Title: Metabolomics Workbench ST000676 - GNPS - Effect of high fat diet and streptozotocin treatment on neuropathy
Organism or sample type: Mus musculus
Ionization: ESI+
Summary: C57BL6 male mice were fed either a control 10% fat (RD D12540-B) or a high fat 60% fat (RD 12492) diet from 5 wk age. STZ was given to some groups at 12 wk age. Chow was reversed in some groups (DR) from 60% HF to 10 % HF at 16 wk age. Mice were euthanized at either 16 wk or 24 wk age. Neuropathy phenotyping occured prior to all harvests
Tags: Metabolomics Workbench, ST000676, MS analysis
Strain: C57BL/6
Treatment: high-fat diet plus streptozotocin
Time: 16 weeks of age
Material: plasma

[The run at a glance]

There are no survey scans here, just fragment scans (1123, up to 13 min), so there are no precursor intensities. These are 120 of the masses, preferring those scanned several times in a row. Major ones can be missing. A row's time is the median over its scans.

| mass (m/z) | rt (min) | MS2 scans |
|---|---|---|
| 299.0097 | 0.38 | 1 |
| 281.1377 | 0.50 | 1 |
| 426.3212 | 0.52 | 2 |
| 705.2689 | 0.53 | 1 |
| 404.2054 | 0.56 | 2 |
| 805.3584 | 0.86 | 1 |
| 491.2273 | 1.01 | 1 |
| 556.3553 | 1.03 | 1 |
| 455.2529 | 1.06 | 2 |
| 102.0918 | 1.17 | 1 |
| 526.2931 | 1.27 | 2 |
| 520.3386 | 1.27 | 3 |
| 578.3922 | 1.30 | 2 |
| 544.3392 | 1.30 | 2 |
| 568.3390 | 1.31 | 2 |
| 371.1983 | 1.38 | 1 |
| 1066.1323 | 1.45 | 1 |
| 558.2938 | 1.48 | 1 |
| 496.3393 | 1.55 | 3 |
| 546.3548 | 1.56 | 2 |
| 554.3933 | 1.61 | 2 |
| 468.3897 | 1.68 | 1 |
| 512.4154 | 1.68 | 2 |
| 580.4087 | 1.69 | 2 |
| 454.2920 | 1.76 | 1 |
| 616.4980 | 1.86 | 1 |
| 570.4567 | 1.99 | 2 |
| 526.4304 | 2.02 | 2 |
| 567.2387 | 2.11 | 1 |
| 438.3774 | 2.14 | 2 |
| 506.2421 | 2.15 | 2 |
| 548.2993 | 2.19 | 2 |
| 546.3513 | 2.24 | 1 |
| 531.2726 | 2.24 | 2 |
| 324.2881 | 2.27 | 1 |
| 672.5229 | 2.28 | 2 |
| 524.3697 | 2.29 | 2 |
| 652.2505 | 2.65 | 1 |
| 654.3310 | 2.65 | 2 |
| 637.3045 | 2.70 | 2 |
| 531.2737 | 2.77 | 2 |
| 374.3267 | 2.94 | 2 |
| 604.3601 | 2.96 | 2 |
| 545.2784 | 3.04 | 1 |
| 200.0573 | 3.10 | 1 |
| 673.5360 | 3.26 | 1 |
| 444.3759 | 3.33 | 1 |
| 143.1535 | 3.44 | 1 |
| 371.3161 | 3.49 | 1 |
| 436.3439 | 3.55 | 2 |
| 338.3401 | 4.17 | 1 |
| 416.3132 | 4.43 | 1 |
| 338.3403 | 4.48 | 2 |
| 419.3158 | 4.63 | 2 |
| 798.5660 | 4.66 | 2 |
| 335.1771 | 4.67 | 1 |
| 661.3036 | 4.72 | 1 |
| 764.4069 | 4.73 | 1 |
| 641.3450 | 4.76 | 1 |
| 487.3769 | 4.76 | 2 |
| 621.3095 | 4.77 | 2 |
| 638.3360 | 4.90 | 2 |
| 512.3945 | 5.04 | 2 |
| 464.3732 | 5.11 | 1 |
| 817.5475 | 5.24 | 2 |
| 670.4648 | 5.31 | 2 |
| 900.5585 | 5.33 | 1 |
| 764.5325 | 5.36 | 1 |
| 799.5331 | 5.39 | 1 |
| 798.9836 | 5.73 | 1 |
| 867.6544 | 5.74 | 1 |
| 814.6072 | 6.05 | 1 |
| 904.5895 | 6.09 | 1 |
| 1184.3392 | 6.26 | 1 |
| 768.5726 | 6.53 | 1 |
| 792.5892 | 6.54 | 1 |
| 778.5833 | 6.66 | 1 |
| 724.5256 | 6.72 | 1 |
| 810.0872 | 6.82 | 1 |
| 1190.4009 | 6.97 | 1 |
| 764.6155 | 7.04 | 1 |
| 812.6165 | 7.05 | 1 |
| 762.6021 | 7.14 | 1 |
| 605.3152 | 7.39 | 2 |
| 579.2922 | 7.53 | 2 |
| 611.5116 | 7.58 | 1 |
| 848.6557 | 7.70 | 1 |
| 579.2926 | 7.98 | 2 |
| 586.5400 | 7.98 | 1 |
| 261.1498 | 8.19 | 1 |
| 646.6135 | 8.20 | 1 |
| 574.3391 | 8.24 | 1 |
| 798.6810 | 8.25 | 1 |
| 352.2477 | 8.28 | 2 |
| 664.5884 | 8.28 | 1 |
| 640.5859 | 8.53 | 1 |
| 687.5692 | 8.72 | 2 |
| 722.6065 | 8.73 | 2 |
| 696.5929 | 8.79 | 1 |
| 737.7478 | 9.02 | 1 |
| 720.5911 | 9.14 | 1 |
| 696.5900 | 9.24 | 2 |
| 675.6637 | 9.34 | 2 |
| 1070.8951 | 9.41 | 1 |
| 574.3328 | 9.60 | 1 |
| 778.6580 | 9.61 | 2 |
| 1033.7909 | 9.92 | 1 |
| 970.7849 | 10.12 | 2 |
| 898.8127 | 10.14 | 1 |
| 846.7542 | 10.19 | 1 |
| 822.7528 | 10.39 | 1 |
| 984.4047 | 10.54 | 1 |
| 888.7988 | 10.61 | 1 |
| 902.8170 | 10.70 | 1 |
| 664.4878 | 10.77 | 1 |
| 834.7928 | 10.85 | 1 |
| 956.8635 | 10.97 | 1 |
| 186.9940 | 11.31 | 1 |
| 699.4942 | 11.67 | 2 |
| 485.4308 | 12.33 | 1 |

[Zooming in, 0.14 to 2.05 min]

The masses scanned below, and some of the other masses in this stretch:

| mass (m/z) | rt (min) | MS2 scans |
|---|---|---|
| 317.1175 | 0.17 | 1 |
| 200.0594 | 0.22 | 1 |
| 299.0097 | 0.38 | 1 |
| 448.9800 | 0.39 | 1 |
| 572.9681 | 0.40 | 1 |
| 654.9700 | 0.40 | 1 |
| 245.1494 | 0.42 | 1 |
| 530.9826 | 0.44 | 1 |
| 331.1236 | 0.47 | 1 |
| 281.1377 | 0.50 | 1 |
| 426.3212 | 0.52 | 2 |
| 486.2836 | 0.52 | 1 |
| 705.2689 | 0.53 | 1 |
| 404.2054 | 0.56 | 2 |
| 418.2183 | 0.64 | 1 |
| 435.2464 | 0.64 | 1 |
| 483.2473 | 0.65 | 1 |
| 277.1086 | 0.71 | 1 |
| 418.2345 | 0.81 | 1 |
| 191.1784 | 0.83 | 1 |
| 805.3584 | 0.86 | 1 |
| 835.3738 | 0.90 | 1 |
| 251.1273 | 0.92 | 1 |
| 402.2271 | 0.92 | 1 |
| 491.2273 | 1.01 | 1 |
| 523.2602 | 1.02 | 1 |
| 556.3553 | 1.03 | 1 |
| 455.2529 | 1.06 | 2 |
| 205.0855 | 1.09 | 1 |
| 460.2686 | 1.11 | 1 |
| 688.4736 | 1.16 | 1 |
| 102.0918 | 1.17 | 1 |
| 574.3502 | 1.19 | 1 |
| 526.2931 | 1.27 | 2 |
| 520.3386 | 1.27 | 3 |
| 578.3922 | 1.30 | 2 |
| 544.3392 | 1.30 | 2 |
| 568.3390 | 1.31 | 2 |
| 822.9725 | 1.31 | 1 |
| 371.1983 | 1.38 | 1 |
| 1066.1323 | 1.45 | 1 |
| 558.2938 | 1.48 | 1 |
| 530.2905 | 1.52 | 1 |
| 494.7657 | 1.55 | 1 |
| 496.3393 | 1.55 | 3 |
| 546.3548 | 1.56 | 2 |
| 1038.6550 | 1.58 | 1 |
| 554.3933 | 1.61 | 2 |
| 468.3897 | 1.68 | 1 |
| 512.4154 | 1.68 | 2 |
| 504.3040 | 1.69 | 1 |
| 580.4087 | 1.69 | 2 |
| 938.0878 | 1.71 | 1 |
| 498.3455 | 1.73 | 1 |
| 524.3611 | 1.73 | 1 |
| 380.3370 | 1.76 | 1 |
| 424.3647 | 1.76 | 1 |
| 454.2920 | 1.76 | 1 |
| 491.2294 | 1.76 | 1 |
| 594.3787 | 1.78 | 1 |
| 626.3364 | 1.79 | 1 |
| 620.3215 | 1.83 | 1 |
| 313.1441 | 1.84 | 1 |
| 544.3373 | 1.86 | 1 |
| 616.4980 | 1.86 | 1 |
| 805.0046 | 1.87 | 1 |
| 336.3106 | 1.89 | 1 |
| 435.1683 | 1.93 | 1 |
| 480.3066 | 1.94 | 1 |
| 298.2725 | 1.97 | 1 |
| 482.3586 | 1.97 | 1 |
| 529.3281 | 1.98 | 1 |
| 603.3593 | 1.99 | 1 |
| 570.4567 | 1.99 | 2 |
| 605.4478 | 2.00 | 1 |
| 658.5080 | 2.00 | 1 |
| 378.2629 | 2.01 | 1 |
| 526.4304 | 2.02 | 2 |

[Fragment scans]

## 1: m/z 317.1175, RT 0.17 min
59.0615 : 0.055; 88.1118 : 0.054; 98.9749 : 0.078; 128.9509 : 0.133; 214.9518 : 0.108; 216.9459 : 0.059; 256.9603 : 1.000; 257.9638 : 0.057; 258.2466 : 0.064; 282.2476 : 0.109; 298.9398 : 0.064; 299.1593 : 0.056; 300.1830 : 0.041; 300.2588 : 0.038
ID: Small ions: 88.1118 C5H14N+, 59.0615 C2H7N2+.

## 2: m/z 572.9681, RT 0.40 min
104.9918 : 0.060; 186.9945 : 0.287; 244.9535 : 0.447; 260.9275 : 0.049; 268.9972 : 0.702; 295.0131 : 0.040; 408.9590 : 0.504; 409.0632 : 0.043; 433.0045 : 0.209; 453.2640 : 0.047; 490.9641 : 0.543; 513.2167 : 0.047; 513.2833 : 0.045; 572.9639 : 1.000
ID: Probably not a sample metabolite as such: salt cluster ion, C12H18O12ClNa8+.

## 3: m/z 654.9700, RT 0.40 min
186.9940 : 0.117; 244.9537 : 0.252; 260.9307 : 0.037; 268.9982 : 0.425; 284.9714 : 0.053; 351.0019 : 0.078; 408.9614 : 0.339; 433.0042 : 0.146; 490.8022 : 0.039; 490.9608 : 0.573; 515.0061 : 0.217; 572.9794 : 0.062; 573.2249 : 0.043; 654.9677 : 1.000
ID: Probably not a sample metabolite as such: salt cluster ion, C14H21O14ClNa9+.

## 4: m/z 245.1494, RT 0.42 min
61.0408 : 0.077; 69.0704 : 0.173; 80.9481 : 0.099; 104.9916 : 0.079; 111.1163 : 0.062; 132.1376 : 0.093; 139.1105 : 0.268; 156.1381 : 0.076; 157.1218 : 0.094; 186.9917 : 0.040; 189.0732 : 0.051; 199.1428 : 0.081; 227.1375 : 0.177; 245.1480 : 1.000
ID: Likely formula C11H20N2O4 ([M+H]+, ion C11H21N2O4+).
Possible structures for C11H20N2O4 [M+H]+ (probability):
- 39% 2-(carbamoylcarbamoyl)-2-ethyl-3-methylhexanoic acid, CCCC(C)C(CC)(C(=O)O)C(=O)NC(N)=O
- 61% something else
Annotated peaks:
- 245.1480: C11H21N2O4+ (precursor)
- 227.1375: C11H19N2O3+
- 199.1428: C10H19N2O2+
- 157.1218: C9H17O2+
- 156.1381: C9H18NO+
- 139.1105: C9H15O+
- 132.1376: C7H18NO+
- 111.1163: C8H15+
- 69.0704: C5H9+

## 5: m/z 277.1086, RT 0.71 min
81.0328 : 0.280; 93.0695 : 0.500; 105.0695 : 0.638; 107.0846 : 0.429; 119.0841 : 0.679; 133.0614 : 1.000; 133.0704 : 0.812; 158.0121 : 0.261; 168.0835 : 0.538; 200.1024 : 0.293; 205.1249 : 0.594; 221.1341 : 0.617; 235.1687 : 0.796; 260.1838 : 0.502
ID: Small ions: 105.0695 C8H9+, 93.0695 C7H9+.

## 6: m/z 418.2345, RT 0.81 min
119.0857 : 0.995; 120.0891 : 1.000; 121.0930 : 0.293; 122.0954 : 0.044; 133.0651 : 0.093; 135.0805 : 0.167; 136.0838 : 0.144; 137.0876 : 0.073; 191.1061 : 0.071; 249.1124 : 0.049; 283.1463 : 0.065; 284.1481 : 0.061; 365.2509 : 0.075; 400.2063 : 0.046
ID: Small ions: 119.0857 C9H11+. Ranked ion formulas (unconfirmed): C19H36N3O5S+, score 0.16; C22H32N3O5+, score 0.12.

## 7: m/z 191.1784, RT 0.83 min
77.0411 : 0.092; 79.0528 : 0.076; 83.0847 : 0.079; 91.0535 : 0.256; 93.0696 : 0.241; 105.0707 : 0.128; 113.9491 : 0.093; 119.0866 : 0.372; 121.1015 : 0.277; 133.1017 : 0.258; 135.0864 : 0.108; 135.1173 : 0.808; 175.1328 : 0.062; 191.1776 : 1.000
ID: Ion formula C14H23+; adduct and structure open.
Annotated peaks:
- 191.1776: C14H23+ (precursor)
- 135.1173: C10H15+
- 133.1017: C10H13+
- 121.1015: C9H13+
- 119.0866: C9H11+
- 105.0707: C8H9+
- 93.0696: C7H9+
- 91.0535: C7H7+
- 83.0847: C6H11+
- 79.0528: C6H7+

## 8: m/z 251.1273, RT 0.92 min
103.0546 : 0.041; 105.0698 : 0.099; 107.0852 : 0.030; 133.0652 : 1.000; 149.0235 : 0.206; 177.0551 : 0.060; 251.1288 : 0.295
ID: Ion formula probably C14H19O4+. Class: Benzene and substituted derivatives.
Annotated peaks:
- 251.1288: C14H19O4+ (precursor)
- 177.0551: C10H9O3+
- 149.0235: C8H5O3+
- 133.0652: C9H9O+
- 105.0698: C8H9+
- 103.0546: C8H7+

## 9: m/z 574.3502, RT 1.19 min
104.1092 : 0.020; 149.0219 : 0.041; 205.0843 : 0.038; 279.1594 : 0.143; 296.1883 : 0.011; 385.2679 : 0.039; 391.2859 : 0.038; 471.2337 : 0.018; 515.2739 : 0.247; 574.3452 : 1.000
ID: Precursor loses C3H9N to 515.2739. Ranked ion formulas (unconfirmed): C29H53NO8P+, score 0.24.

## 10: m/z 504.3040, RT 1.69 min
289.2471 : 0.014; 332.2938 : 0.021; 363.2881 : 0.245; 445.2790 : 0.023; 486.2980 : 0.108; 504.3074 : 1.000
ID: Probably LPE 20:3, C25H46NO7P, as [M+H]+.
Annotated peaks:
- 504.3074: C25H47NO7P+ (precursor)
- 486.2980: C25H45NO6P+
- 363.2881: C23H39O3+
- 332.2938: C22H38NO+

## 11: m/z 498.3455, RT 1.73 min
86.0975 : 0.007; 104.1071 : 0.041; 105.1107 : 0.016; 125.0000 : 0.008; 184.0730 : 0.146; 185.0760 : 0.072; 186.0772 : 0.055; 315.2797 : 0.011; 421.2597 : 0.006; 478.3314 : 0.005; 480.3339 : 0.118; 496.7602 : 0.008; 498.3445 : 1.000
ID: Ion formula probably C24H51NO7P+. The selected precursor is its M+2 isotope peak.

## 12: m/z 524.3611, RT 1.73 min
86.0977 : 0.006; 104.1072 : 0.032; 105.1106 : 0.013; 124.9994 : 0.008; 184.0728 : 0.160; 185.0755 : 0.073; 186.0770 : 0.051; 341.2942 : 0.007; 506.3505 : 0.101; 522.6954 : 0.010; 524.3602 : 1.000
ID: Ion formula C26H53NO7P+; adduct and structure open. The selected precursor is its M+2 isotope peak.

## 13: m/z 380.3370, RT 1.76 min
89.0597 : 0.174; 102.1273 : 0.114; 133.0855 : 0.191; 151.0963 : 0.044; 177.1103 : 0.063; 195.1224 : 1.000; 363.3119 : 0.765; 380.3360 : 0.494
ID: [M+NH4]+ of C20H42O5; probably 3,6,9,12-Tetraoxatetracosan-1-ol, CCCCCCCCCCCCOCCOCCOCCOCCO or a near isomer. Class: Organooxygen compounds.
Annotated peaks:
- 380.3360: C20H46NO5+ (precursor)
- 363.3119: C20H43O5+
- 195.1224: C8H19O5+
- 151.0963: C6H15O4+

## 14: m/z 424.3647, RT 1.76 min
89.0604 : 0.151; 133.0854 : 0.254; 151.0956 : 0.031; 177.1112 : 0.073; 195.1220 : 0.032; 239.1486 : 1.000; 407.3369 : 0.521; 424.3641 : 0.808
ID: [M+NH4]+ of C22H46O6; probably Laureth-5, CCCCCCCCCCCCOCCOCCOCCOCCOCCO or a near isomer. Class: Organooxygen compounds.
Annotated peaks:
- 424.3641: C22H50NO6+ (precursor)
- 407.3369: C22H47O6+
- 239.1486: C10H23O6+

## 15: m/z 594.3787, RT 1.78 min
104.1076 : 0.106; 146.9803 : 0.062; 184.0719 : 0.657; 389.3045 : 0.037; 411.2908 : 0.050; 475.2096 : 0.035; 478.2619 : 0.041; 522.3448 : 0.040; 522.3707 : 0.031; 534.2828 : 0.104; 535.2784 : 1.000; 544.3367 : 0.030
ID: Ion formula C29H57NO9P+; adduct and structure open.

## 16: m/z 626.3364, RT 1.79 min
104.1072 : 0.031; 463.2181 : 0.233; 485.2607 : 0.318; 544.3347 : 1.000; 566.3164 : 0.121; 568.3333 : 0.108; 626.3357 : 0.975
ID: Precursor loses C2H4O2 to 566.3164. Ranked ion formulas (unconfirmed): C28H52NO14+, score 0.25.

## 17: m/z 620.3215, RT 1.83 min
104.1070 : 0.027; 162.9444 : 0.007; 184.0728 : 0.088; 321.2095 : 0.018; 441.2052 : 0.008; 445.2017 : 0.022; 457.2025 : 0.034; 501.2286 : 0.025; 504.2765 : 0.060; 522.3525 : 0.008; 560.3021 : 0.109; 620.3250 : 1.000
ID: Precursor loses C2H4O2 to 560.3021. Small ions: 104.1070 C5H14NO+. Possible markers: 104.1070 (choline). Ranked ion formulas (unconfirmed): C36H46NO8+, score 0.22.

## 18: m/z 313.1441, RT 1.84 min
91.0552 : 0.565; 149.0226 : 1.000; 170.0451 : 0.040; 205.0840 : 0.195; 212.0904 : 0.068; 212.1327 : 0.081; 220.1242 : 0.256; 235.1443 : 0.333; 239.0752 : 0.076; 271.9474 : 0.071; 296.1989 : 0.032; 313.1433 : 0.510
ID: [M+H]+ of C19H20O4; probably Benzyl butyl phthalate, CCCCOC(=O)c1ccccc1C(=O)OCc1ccccc1 or a near isomer. Class: Benzene and substituted derivatives. This scan alone may not settle the call.
Annotated peaks:
- 313.1433: C19H21O4+ (precursor)
- 205.0840: C12H13O3+
- 149.0226: C8H5O3+
- 91.0552: C7H7+

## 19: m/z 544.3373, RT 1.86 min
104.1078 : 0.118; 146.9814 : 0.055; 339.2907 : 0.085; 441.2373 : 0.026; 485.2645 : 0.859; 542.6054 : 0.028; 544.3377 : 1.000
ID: Probably LPC 20:4, C28H50NO7P, as [M+H]+.
Annotated peaks:
- 544.3377: C28H51NO7P+ (precursor)
- 485.2645: C25H42O7P+
- 339.2907: C21H39O3+
- 104.1078: C5H14NO+

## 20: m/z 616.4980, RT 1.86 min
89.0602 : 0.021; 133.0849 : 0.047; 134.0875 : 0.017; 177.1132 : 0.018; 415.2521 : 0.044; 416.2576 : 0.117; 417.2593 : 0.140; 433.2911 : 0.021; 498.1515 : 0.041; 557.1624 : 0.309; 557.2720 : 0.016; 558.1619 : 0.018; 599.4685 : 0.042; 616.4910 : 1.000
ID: Precursor loses NH3 to 599.4685. Small ions: 89.0602 C4H9O2+.

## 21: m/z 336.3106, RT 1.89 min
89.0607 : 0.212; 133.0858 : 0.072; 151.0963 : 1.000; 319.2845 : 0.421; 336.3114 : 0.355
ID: [M+NH4]+ of C18H38O4; probably Triethylene Glycol Monododecyl Ether, CCCCCCCCCCCCOCCOCCOCCO or a near isomer. Class: Organooxygen compounds.
Annotated peaks:
- 336.3114: C18H42NO4+ (precursor)
- 319.2845: C18H39O4+
- 151.0963: C6H15O4+

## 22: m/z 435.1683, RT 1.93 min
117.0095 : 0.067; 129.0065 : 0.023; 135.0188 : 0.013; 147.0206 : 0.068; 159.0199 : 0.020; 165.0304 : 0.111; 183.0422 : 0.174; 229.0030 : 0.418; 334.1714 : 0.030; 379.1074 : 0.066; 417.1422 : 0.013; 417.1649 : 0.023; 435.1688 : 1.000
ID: Likely formula C19H32O7P2 ([M+H]+, ion C19H33O7P2+).
Possible structures for C19H32O7P2 [M+H]+ (probability):
- 17% CC(C)(C)c1ccc(OP2OCC(CO)(COP(O)O)CO2)c(C(C)(C)C)c1 (in silico)
- 83% something else
Annotated peaks:
- 435.1688: C19H33O7P2+ (precursor)
- 379.1074: C15H25O7P2+
- 165.0304: C5H10O4P+
- 159.0199: C6H8O3P+
- 147.0206: C5H8O3P+

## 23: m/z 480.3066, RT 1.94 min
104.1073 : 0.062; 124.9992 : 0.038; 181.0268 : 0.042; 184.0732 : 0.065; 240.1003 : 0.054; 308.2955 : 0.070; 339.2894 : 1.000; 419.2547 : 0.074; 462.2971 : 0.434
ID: Ion formula C23H47NO7P+; adduct and structure open. Class: Glycerophospholipids.
Annotated peaks:
- 462.2971: C23H45NO6P+
- 419.2547: C21H40O6P+
- 339.2894: C21H39O3+
- 308.2955: C20H38NO+
- 184.0732: C5H15NO4P+
- 104.1073: C5H14NO+

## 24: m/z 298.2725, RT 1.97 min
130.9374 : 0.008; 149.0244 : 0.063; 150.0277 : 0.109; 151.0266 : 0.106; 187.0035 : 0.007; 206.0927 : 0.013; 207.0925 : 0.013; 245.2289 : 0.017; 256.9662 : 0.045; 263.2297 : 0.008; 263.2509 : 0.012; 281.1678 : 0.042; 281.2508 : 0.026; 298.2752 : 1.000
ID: Ion formula C18H36NO2+; adduct and structure open. This scan alone may not settle the call.

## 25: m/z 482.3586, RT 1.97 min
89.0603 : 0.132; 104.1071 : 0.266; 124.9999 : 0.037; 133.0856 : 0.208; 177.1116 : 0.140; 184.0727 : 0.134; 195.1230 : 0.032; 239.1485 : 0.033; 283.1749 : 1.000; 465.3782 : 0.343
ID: Small ions: 104.1071 C5H14NO+, 89.0603 C4H9O2+. Possible markers: 104.1071 (choline).

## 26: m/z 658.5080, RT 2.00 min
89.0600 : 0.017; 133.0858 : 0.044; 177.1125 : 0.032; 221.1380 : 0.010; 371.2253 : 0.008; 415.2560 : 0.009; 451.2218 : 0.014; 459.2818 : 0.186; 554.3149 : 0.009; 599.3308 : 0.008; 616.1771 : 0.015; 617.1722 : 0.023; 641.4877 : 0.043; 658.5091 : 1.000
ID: Ion formula probably C33H72NO11+.
Possible structures for C33H68O11 [M+NH4]+ (probability):
- 28% CCCCCCCCCCCC(C)OCCOCCOCCOCCOCCOCCOCCOCCOCCOCCO
- 10% C13-Alcohol-10-ethoxylate, CCCCCCCCCCCCCOCCOCCOCCOCCOCCOCCOCCOCCOCCOCCO
- 62% something else
Annotated peaks:
- 658.5091: C33H72NO11+ (precursor)
- 641.4877: C33H69O11+
- 459.2818: C20H43O11+
- 415.2560: C18H39O10+
- 371.2253: C16H35O9+
- 221.1380: C10H21O5+
- 177.1125: C8H17O4+
- 133.0858: C6H13O3+
- 89.0600: C4H9O2+

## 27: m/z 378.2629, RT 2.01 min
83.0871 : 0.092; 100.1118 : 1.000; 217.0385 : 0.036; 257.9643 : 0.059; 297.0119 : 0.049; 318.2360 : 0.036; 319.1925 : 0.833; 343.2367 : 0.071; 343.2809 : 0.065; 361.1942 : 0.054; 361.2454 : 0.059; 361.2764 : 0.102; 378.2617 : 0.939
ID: Ion formula probably C22H36NO4+. The call may need more than this one scan.
Annotated peaks:
- 378.2617: C22H36NO4+ (precursor)
- 319.1925: C19H27O4+
- 100.1118: C6H14N+

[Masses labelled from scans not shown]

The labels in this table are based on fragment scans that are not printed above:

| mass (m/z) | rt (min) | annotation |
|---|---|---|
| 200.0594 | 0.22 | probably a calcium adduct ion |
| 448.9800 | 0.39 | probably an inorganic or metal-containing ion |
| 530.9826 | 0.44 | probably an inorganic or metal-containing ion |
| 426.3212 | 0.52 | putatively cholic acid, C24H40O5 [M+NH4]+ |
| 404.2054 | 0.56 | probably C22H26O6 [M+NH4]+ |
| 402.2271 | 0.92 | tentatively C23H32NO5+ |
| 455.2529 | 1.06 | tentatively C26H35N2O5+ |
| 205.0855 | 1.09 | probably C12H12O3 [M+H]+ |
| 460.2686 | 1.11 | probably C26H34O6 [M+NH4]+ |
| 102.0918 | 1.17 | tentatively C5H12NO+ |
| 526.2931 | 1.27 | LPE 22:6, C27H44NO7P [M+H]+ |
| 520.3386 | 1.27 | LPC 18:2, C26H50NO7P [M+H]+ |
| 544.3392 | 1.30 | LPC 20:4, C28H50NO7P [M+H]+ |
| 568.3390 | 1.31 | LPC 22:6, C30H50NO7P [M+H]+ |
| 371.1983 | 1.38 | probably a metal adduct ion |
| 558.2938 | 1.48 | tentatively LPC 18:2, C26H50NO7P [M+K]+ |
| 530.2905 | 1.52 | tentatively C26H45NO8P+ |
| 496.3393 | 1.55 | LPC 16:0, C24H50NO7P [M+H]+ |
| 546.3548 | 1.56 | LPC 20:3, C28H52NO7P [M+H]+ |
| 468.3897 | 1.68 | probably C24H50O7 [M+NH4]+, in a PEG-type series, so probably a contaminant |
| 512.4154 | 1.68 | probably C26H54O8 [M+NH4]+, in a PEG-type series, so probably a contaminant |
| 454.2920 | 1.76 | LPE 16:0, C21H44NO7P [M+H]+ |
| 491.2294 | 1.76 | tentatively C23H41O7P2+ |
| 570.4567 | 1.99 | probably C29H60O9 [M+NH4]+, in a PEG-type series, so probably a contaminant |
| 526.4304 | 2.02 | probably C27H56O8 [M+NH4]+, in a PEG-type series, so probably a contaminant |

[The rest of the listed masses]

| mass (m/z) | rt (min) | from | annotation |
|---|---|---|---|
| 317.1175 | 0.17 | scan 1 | unlabelled |
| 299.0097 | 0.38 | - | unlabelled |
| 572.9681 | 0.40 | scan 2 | probably a salt cluster ion |
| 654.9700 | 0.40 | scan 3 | probably a salt cluster ion |
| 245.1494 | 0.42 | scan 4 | probably C11H20N2O4 [M+H]+ |
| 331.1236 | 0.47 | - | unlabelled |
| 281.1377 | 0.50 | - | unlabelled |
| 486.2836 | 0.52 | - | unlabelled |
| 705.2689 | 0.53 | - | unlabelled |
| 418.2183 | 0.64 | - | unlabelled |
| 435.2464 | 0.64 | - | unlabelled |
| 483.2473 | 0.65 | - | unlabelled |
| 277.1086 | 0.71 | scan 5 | unlabelled |
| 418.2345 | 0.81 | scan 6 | unlabelled |
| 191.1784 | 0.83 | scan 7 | C14H23+ |
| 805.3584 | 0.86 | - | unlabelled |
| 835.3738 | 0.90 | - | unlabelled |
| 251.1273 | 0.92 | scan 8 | tentatively C14H19O4+ |
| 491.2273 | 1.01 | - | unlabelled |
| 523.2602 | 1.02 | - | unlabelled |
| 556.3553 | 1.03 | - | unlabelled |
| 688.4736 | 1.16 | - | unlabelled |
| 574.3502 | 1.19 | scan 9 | unlabelled |
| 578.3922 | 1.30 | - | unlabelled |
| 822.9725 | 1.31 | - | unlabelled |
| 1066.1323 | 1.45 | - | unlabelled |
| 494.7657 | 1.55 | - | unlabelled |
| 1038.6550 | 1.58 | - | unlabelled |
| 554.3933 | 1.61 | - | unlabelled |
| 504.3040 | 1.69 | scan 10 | likely LPE 20:3, C25H46NO7P [M+H]+ |
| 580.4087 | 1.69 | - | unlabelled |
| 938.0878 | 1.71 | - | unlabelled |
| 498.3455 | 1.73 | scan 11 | perhaps an isotope peak of C24H51NO7P+ |
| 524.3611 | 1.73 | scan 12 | perhaps an isotope peak of C26H53NO7P+ |
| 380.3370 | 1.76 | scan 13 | likely 3,6,9,12-Tetraoxatetracosan-1-ol or an isomer, C20H42O5 [M+NH4]+, usually a lab contaminant |
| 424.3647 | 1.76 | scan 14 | likely Laureth-5 or an isomer, C22H46O6 [M+NH4]+, usually a lab contaminant |
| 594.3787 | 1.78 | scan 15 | probably C29H57NO9P+ |
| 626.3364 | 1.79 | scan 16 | unlabelled |
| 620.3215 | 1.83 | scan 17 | unlabelled |
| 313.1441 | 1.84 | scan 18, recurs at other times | likely Benzyl butyl phthalate or an isomer, C19H20O4 [M+H]+, usually a lab contaminant (perhaps background, or a peak's tail) |
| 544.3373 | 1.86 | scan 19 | likely LPC 20:4, C28H50NO7P [M+H]+ |
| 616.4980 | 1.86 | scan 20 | unlabelled |
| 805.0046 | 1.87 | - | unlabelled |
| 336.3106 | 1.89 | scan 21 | likely Triethylene Glycol Monododecyl Ether or an isomer, C18H38O4 [M+NH4]+, usually a lab contaminant |
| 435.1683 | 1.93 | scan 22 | probably C19H32O7P2 [M+H]+ |
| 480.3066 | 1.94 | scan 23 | C23H47NO7P+ |
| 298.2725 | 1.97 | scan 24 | probably C18H36NO2+ |
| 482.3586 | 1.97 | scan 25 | unlabelled |
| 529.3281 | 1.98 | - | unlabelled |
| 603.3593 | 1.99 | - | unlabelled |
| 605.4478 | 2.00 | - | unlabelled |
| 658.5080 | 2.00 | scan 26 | tentatively C33H72NO11+, in a PEG-type series, so probably a contaminant |
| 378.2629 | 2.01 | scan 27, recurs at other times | tentatively C22H36NO4+ (perhaps background, or a peak's tail) |